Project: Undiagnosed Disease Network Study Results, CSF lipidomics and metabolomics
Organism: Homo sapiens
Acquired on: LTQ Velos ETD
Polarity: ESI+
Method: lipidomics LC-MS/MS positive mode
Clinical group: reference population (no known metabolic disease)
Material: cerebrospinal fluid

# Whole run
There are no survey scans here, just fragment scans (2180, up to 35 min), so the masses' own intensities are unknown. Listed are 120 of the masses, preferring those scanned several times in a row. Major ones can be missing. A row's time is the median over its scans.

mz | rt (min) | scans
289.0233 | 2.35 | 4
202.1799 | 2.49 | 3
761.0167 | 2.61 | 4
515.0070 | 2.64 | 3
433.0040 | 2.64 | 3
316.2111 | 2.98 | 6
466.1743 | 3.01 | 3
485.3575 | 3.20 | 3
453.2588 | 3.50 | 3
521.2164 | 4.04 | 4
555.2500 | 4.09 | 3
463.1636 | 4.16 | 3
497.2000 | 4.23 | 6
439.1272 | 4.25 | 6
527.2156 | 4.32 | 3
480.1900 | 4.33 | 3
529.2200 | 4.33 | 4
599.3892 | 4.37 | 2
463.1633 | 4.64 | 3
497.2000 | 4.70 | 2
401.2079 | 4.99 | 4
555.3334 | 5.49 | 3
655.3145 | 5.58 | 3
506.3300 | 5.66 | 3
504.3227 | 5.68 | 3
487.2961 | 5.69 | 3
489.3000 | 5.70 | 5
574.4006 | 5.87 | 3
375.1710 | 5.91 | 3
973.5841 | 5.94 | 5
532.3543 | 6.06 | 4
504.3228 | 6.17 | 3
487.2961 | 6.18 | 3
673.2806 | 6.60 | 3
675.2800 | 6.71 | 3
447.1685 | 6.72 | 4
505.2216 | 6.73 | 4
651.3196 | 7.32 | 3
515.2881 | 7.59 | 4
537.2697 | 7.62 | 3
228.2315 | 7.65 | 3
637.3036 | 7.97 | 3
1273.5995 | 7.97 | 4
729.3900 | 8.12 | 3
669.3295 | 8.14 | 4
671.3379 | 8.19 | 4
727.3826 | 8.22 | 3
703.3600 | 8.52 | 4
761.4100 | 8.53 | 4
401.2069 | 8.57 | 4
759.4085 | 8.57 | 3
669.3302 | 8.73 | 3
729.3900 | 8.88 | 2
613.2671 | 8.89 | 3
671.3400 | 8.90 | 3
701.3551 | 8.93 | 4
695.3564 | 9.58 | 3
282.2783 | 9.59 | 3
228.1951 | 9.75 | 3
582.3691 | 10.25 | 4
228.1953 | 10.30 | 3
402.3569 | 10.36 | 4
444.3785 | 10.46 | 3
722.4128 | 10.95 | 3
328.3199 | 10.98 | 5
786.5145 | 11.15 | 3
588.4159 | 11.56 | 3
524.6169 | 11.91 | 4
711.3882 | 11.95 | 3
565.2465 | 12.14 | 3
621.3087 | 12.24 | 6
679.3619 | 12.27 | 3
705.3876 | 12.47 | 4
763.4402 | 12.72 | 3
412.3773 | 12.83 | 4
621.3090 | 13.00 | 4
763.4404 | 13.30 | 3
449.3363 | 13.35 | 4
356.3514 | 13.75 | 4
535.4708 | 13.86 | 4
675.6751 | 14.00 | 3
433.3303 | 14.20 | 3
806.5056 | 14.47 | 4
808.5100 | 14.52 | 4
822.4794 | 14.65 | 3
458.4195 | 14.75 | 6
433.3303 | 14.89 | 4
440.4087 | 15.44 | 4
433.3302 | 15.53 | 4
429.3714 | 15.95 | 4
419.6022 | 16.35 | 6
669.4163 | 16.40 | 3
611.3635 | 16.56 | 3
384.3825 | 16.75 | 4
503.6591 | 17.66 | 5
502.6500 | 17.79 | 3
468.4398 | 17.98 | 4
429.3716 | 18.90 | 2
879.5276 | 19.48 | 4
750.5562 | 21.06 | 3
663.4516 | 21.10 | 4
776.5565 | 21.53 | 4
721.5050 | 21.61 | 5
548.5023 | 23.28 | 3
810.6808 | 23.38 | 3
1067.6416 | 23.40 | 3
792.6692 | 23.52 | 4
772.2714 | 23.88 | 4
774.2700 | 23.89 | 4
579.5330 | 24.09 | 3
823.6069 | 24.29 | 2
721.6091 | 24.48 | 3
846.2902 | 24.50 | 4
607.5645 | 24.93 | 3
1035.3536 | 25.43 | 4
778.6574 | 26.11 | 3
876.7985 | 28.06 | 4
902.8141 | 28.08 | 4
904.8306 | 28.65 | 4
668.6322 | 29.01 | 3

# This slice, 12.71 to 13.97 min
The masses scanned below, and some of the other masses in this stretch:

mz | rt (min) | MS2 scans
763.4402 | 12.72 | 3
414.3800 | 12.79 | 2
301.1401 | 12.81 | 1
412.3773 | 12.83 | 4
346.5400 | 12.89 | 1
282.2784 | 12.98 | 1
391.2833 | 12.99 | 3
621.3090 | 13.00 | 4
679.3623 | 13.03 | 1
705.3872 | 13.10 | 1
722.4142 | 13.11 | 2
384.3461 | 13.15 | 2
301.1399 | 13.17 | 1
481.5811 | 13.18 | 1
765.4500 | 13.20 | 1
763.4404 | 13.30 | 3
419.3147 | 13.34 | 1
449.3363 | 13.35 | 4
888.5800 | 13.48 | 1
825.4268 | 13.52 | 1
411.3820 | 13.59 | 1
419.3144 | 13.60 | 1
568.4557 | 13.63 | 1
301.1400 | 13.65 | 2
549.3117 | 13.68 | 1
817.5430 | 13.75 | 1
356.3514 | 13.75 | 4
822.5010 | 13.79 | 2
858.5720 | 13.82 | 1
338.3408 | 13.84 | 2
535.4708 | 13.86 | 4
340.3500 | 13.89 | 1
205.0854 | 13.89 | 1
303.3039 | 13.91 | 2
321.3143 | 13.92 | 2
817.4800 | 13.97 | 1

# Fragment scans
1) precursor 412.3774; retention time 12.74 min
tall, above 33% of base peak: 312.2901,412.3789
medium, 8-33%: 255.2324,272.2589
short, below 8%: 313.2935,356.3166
C25H50NO3+; most likely C25H49NO3 as [M+H]+. No structure assigned. (p = 0.87). Class: Fatty Acyls.
Peak assignments:
m/z 255.2324 C16H31O2+
m/z 272.2589 C16H34NO2+
m/z 312.2901 C19H38NO2+
m/z 412.3789 C25H50NO3+ (precursor)
Candidates for C25H49NO3 [M+H]+, with the chance of each:
CCCCCCCCCCCCCC(=O)OCCN1C(C)(C)CC(O)CC1(C)C (in silico): 18%
something else: 82%

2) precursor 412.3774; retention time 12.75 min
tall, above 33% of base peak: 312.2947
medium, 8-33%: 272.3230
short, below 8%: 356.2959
The ion is C25H50NO3+. A better scan would help confirm this. Some main peaks are unassigned, so the spectrum may be mixed.

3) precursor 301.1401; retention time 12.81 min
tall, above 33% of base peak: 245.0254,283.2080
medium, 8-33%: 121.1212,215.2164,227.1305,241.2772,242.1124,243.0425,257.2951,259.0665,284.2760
The ion is C16H22NaO4+. This ion alone may not settle the call.

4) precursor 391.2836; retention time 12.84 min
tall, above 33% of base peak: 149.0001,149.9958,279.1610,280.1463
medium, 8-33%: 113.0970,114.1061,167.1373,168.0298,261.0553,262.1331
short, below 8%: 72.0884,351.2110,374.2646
Tentative composition C24H39O4+. A better scan would help confirm this. Some main peaks are unassigned, so the spectrum may be mixed.

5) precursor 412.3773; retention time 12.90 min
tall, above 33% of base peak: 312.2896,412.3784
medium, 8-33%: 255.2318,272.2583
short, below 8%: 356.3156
C25H50NO3+; most likely C25H49NO3 as [M+H]+. No structure assigned. (p = 0.88). Class: Fatty Acyls.
Peak assignments:
m/z 255.2318 C16H31O2+
m/z 272.2583 C16H34NO2+
m/z 312.2896 C19H38NO2+
m/z 356.3156 C21H42NO3+ (loss of C4H8)
m/z 412.3784 C25H50NO3+ (precursor)
Candidates for C25H49NO3 [M+H]+, with the chance of each:
CCCCCCCCCCCCCC(=O)OCCN1C(C)(C)CC(O)CC1(C)C (in silico): 18%
something else: 82%

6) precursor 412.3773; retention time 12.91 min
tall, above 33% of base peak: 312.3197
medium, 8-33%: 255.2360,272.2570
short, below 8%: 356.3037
Tentative composition C25H50NO3+. Some main peaks are unassigned, so the spectrum may be mixed.

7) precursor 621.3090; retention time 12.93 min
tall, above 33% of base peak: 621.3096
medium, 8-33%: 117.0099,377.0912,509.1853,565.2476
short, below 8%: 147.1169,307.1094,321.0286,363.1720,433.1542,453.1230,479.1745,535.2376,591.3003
C33H51O7P2+; most likely C33H50O7P2 as [M+H]+. No structure assigned. A better scan would help confirm this. (p = 0.87).
Peak assignments:
m/z 147.1169 C11H15+
m/z 307.1094 C16H20O4P+
m/z 321.0286 C11H15O7P2+
m/z 363.1720 C20H28O4P+
m/z 377.0912 C15H23O7P2+
m/z 433.1542 C19H31O7P2+
m/z 453.1230 C21H27O7P2+
m/z 479.1745 C24H33O6P2+
m/z 509.1853 C25H35O7P2+
m/z 535.2376 C28H41O6P2+ (loss of C5H10O)
m/z 565.2476 C29H43O7P2+ (loss of C4H8)
m/z 591.3003 C32H49O6P2+ (loss of CH2O)
m/z 621.3096 C33H51O7P2+ (precursor)
Candidates for C33H50O7P2 [M+H]+, with the chance of each:
CC(C)(C)c1ccc(OP2OCC3(CO2)COP(=O)(Oc2ccc(C(C)(C)C)cc2C(C)(C)C)OC3)c(C(C)(C)C)c1: 29%
CC(C)(C)c1ccc(OP2(=O)OCC3(CO2)COP(=O)(c2ccc(C(C)(C)C)cc2C(C)(C)C)OC3)c(C(C)(C)C)c1 (in silico): 3%
something else: 68%

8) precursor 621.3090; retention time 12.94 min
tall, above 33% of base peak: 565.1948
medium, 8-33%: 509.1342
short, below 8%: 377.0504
The ion is C33H51O7P2+. A better scan would help confirm this. Some main peaks are unassigned, so the spectrum may be mixed.

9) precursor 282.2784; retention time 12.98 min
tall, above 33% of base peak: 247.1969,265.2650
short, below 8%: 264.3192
Tentative composition C18H36NO+. A better scan would help confirm this. Some main peaks are unassigned, so the spectrum may be mixed.

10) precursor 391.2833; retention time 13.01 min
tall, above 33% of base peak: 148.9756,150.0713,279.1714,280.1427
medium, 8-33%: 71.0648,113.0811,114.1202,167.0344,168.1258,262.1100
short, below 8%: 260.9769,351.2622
Tentative composition C24H39O4+. A better scan would help confirm this. Some main peaks are unassigned, so the spectrum may be mixed.

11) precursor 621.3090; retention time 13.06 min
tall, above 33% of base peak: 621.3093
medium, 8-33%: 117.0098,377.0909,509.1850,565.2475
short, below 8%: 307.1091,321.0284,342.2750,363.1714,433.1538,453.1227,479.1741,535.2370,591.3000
C33H51O7P2+; most likely C33H50O7P2 as [M+H]+. No structure assigned. A better scan would help confirm this. (p = 0.86).
Peak assignments:
m/z 307.1091 C16H20O4P+
m/z 321.0284 C11H15O7P2+
m/z 363.1714 C20H28O4P+
m/z 377.0909 C15H23O7P2+
m/z 433.1538 C19H31O7P2+
m/z 453.1227 C21H27O7P2+
m/z 479.1741 C24H33O6P2+
m/z 509.1850 C25H35O7P2+
m/z 535.2370 C28H41O6P2+ (loss of C5H10O)
m/z 565.2475 C29H43O7P2+ (loss of C4H8)
m/z 591.3000 C32H49O6P2+ (loss of CH2O)
m/z 621.3093 C33H51O7P2+ (precursor)
Candidates for C33H50O7P2 [M+H]+, with the chance of each:
CC(C)(C)c1ccc(OP2OCC3(CO2)COP(=O)(Oc2ccc(C(C)(C)C)cc2C(C)(C)C)OC3)c(C(C)(C)C)c1: 29%
CC(C)(C)c1ccc(OP2(=O)OCC3(CO2)COP(=O)(c2ccc(C(C)(C)C)cc2C(C)(C)C)OC3)c(C(C)(C)C)c1 (in silico): 3%
something else: 68%

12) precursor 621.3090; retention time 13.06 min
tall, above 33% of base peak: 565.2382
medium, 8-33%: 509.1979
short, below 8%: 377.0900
The ion is C33H51O7P2+. A better scan would help confirm this. Some main peaks are unassigned, so the spectrum may be mixed.

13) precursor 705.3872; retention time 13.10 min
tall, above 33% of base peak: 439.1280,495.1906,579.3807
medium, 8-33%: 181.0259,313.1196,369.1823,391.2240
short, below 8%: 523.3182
Formula candidates: C35H63O10P2+ 0.38; C40H59NaO7P+ 0.11. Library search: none.

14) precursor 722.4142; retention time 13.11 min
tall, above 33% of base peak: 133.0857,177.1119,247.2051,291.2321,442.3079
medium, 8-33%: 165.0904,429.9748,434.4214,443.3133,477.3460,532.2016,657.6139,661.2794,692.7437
Small ions: 133.0857 C6H13O3+. Commonly read as 133.0857 (polyethylene glycol unit), though other structures fit. Formula candidates: C44H56N3O6+ 0.15. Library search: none.

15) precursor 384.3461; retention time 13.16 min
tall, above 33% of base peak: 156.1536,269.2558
Tentative composition C23H46NO3+. Some main peaks are unassigned, so the spectrum may be mixed.

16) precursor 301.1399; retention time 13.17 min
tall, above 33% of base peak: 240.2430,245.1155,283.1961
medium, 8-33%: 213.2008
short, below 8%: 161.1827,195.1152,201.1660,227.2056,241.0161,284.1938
The ion is C16H22NaO4+. This ion alone may not settle the call.

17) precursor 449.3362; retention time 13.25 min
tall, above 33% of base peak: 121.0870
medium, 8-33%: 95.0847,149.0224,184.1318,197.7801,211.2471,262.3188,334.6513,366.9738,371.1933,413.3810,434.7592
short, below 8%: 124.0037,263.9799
The ion is C26H45N2O4+. A better scan would help confirm this.

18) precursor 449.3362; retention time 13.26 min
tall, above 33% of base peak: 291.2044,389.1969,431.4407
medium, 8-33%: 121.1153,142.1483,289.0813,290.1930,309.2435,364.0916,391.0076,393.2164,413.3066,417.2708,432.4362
The ion is C26H45N2O4+. A better scan would help confirm this. Some main peaks are unassigned, so the spectrum may be mixed.

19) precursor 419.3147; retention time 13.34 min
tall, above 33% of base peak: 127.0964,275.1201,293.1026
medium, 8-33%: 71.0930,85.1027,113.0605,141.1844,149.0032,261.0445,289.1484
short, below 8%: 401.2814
The ion is C26H43O4+. A better scan would help confirm this. Some main peaks are unassigned, so the spectrum may be mixed.

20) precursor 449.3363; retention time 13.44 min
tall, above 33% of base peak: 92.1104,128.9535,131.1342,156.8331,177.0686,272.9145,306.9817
Tentative composition C26H45N2O4+. A better scan would help confirm this.

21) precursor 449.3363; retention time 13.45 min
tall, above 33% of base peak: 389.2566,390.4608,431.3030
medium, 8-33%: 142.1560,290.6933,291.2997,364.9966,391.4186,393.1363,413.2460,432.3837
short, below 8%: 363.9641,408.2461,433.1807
The ion is C26H45N2O4+. A better scan would help confirm this.

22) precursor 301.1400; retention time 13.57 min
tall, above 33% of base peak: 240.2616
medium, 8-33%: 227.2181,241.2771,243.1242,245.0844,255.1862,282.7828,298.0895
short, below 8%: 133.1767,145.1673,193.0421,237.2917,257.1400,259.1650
The ion is C16H22NaO4+. This ion alone may not settle the call.

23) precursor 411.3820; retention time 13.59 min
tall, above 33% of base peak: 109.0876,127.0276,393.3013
The ion is C26H51O3+. A better scan would help confirm this. Some main peaks are unassigned, so the spectrum may be mixed.

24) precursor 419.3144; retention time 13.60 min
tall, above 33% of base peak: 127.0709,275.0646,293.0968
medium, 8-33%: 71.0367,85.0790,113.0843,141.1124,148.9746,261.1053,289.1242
Tentative composition C26H43O4+. A better scan would help confirm this. Some main peaks are unassigned, so the spectrum may be mixed.

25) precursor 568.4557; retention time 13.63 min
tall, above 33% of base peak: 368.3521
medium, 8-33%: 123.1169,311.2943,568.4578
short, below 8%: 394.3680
Tentative composition C33H62NO6+. (p = 0.85).
Peak assignments:
m/z 123.1169 C9H15+
m/z 311.2943 C20H39O2+
m/z 368.3521 C23H46NO2+
m/z 394.3680 C25H48NO2+
m/z 568.4578 C33H62NO6+ (precursor)

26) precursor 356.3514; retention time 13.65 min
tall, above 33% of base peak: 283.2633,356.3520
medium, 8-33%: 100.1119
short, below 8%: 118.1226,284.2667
[M+H]+ of C22H45NO2; probably 2-(diethylamino)ethyl hexadecanoate, CCCCCCCCCCCCCCCC(=O)OCCN(CC)CC or a near isomer. (p = 0.75). Class: Fatty Acyls.
Peak assignments:
m/z 100.1119 C6H14N+
m/z 118.1226 C6H16NO+
m/z 283.2633 C18H35O2+ (loss of C4H11N)
m/z 356.3520 C22H46NO2+ (precursor)

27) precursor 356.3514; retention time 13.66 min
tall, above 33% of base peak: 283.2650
Tentative composition C22H46NO2+.

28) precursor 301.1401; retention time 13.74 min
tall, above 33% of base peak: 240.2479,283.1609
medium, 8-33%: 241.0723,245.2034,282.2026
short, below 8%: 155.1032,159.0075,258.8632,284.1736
The ion is C16H22NaO4+. This ion alone may not settle the call.

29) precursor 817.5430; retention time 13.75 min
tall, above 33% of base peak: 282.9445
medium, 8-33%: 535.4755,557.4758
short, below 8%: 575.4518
Tentative composition C48H73N4O7+. This ion alone may not settle the call. Some main peaks are unassigned, so the spectrum may be mixed.

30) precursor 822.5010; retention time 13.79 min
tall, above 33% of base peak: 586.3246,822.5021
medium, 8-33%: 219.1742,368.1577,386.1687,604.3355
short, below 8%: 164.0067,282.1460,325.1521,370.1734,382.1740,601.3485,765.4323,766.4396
C48H69N3NaO7+; most likely C48H69N3O7 as [M+Na]+. No structure assigned. (p = 0.89).
Peak assignments:
m/z 164.0067 C4H3N3NaO3+
m/z 219.1742 C15H23O+
m/z 282.1460 C16H21NNaO2+
m/z 325.1521 C17H22N2NaO3+
m/z 368.1577 C18H23N3NaO4+
m/z 370.1734 C18H25N3NaO4+
m/z 382.1740 C19H25N3NaO4+
m/z 386.1687 C18H25N3NaO5+
m/z 586.3246 C33H45N3NaO5+
m/z 601.3485 C36H50NaO6+
m/z 604.3355 C33H47N3NaO6+
m/z 766.4396 C44H61N3NaO7+ (loss of C4H8)
m/z 822.5021 C48H69N3NaO7+ (precursor)
Candidates for C48H69N3O7 [M+Na]+, with the chance of each:
CC(C)(C)c1cc(Cn2c(=O)n(Cc3cc(C(C)(C)C)c(O)c(C(C)(C)C)c3)c(=O)n(Cc3cc(C(C)(C)C)c(O)c(C(C)(C)CO)c3)c2=O)cc(C(C)(C)C)c1O (in silico): 7%
CC(C)(C)c1cc(Cn2c(=O)n(Cc3cc(C(C)(C)C)c(O)c(C(C)(C)C)c3)c(=O)n(C(O)c3cc(C(C)(C)C)c(O)c(C(C)(C)C)c3)c2=O)cc(C(C)(C)C)c1O (in silico): 4%
CC(C)(C)c1cc(Cn2c(=O)n(Cc3cc(C(C)(C)C)c(O)c(C(C)(C)C)c3)c(=O)n(Cc3cc(C(C)(C)C)c(O)c(C(C)(C)C)c3O)c2=O)cc(C(C)(C)C)c1O (in silico): 4%
something else: 85%

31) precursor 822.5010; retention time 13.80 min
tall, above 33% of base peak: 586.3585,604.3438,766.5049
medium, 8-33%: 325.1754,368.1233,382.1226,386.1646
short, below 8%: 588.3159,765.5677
C48H69N3NaO7+; most likely C48H69N3O7 as [M+Na]+. No structure assigned. A better scan would help confirm this. (p = 0.83).
Peak assignments:
m/z 325.1754 C16H25N2O5+
m/z 368.1233 C19H18N3O5+
m/z 382.1226 C28H16NO+
m/z 386.1646 C27H20N3+
m/z 586.3585 C31H51N2NaO7+•
Candidates for C48H69N3O7 [M+Na]+, with the chance of each:
CC(C)(C)c1cc(Cn2c(=O)n(Cc3cc(C(C)(C)C)c(O)c(C(C)(C)C)c3)c(=O)n(Cc3cc(C(C)(C)C)c(O)c(C(C)(C)CO)c3)c2=O)cc(C(C)(C)C)c1O (in silico): 5%
CC(C)(C)c1cc(Cn2c(=O)n(Cc3cc(C(C)(C)C)c(O)c(C(C)(C)C)c3)c(=O)n(C(O)c3cc(C(C)(C)C)c(O)c(C(C)(C)C)c3)c2=O)cc(C(C)(C)C)c1O (in silico): 3%
CC(C)(C)c1cc(Cn2c(=O)n(Cc3cc(C(C)(C)C)c(O)c(C(C)(C)C)c3)c(=O)n(Cc3cc(C(C)(C)C)c(O)c(C(C)(C)C)c3O)c2=O)cc(C(C)(C)C)c1O (in silico): 3%
something else: 89%

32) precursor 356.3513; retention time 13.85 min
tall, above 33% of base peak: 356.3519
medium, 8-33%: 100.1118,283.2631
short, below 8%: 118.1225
[M+H]+ of C22H45NO2; probably 2-(diethylamino)ethyl hexadecanoate, CCCCCCCCCCCCCCCC(=O)OCCN(CC)CC or a near isomer. (p = 0.75). Class: Fatty Acyls.
Peak assignments:
m/z 100.1118 C6H14N+
m/z 118.1225 C6H16NO+
m/z 283.2631 C18H35O2+ (loss of C4H11N)
m/z 356.3519 C22H46NO2+ (precursor)

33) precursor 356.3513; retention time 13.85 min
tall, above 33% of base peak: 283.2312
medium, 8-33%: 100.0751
C22H46NO2+; most likely C22H45NO2 as [M+H]+. No structure assigned.

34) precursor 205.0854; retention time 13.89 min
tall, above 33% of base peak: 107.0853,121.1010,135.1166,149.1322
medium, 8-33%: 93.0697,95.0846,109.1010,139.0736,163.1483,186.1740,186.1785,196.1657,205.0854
The ion is C12H13O3+. A better scan would help confirm this.

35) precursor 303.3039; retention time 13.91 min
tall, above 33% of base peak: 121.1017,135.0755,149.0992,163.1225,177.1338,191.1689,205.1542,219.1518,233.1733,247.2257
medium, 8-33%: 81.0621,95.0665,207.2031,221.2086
The ion is C22H39+. A better scan would help confirm this. Some main peaks are unassigned, so the spectrum may be mixed.

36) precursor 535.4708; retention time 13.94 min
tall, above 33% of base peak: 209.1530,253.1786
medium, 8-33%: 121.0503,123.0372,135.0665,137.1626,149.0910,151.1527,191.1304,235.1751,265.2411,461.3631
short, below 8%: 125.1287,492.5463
Tentative composition C34H63O4+.
Peak assignments:
m/z 121.0503 C4H9O4+
m/z 209.1530 C13H21O2+
m/z 253.1786 C15H25O3+

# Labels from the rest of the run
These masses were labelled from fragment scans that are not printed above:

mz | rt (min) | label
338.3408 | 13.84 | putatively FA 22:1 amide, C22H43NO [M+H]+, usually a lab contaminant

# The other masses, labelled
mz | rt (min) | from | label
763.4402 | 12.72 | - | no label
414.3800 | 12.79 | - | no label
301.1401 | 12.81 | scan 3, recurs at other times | probably C16H22NaO4+ (perhaps background, or a peak's tail)
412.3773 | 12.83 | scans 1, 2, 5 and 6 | probably C25H49NO3 [M+H]+
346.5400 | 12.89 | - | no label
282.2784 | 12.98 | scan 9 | tentatively C18H36NO+ (the spectrum may be mixed)
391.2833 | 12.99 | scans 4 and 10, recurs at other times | tentatively C24H39O4+ (the spectrum may be mixed) (perhaps background, or a peak's tail)
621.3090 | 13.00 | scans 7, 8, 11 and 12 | probably C33H50O7P2 [M+H]+
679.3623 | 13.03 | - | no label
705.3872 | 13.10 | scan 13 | no label
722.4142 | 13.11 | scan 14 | no label
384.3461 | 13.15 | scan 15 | tentatively C23H46NO3+ (the spectrum may be mixed)
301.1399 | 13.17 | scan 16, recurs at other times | probably C16H22NaO4+ (perhaps background, or a peak's tail)
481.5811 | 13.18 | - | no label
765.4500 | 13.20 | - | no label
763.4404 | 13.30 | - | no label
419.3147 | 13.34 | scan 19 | probably C26H43O4+ (the spectrum may be mixed)
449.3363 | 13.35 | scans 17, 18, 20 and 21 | probably C26H45N2O4+
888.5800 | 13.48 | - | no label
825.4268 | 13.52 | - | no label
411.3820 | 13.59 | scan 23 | probably C26H51O3+ (the spectrum may be mixed)
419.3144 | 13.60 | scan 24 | tentatively C26H43O4+ (the spectrum may be mixed)
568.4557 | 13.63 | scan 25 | tentatively C33H62NO6+
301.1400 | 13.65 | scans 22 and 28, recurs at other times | probably C16H22NaO4+ (perhaps background, or a peak's tail)
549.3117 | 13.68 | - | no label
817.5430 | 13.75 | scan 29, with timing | probably [M+NH4]+ of the molecule that gives 822.5010 (C48H69N3O7)
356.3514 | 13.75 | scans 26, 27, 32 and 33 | likely 2-(diethylamino)ethyl hexadecanoate or an isomer, C22H45NO2 [M+H]+, usually a lab contaminant
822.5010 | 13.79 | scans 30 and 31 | probably C48H69N3O7 [M+Na]+
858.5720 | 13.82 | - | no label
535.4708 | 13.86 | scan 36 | tentatively C34H63O4+
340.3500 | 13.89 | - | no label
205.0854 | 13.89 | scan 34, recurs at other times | probably C12H13O3+ (perhaps background, or a peak's tail)
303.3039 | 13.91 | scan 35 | probably C22H39+ (the spectrum may be mixed)
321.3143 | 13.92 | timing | probably [M+H-NH3]+ of the molecule that gives 338.3408 (putatively FA 22:1 amide), usually a lab contaminant
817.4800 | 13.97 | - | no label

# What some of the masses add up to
- At 13.79 min, 2 masses probably come from one molecule, C48H69N3O7: 822.5010 [M+Na]+ and 817.5430 [M+NH4]+.
- At 13.84 min, 2 masses probably come from one molecule, putatively FA 22:1 amide (C22H43NO), usually a lab contaminant: 338.3408 [M+H]+ and 321.3143 [M+H-NH3]+.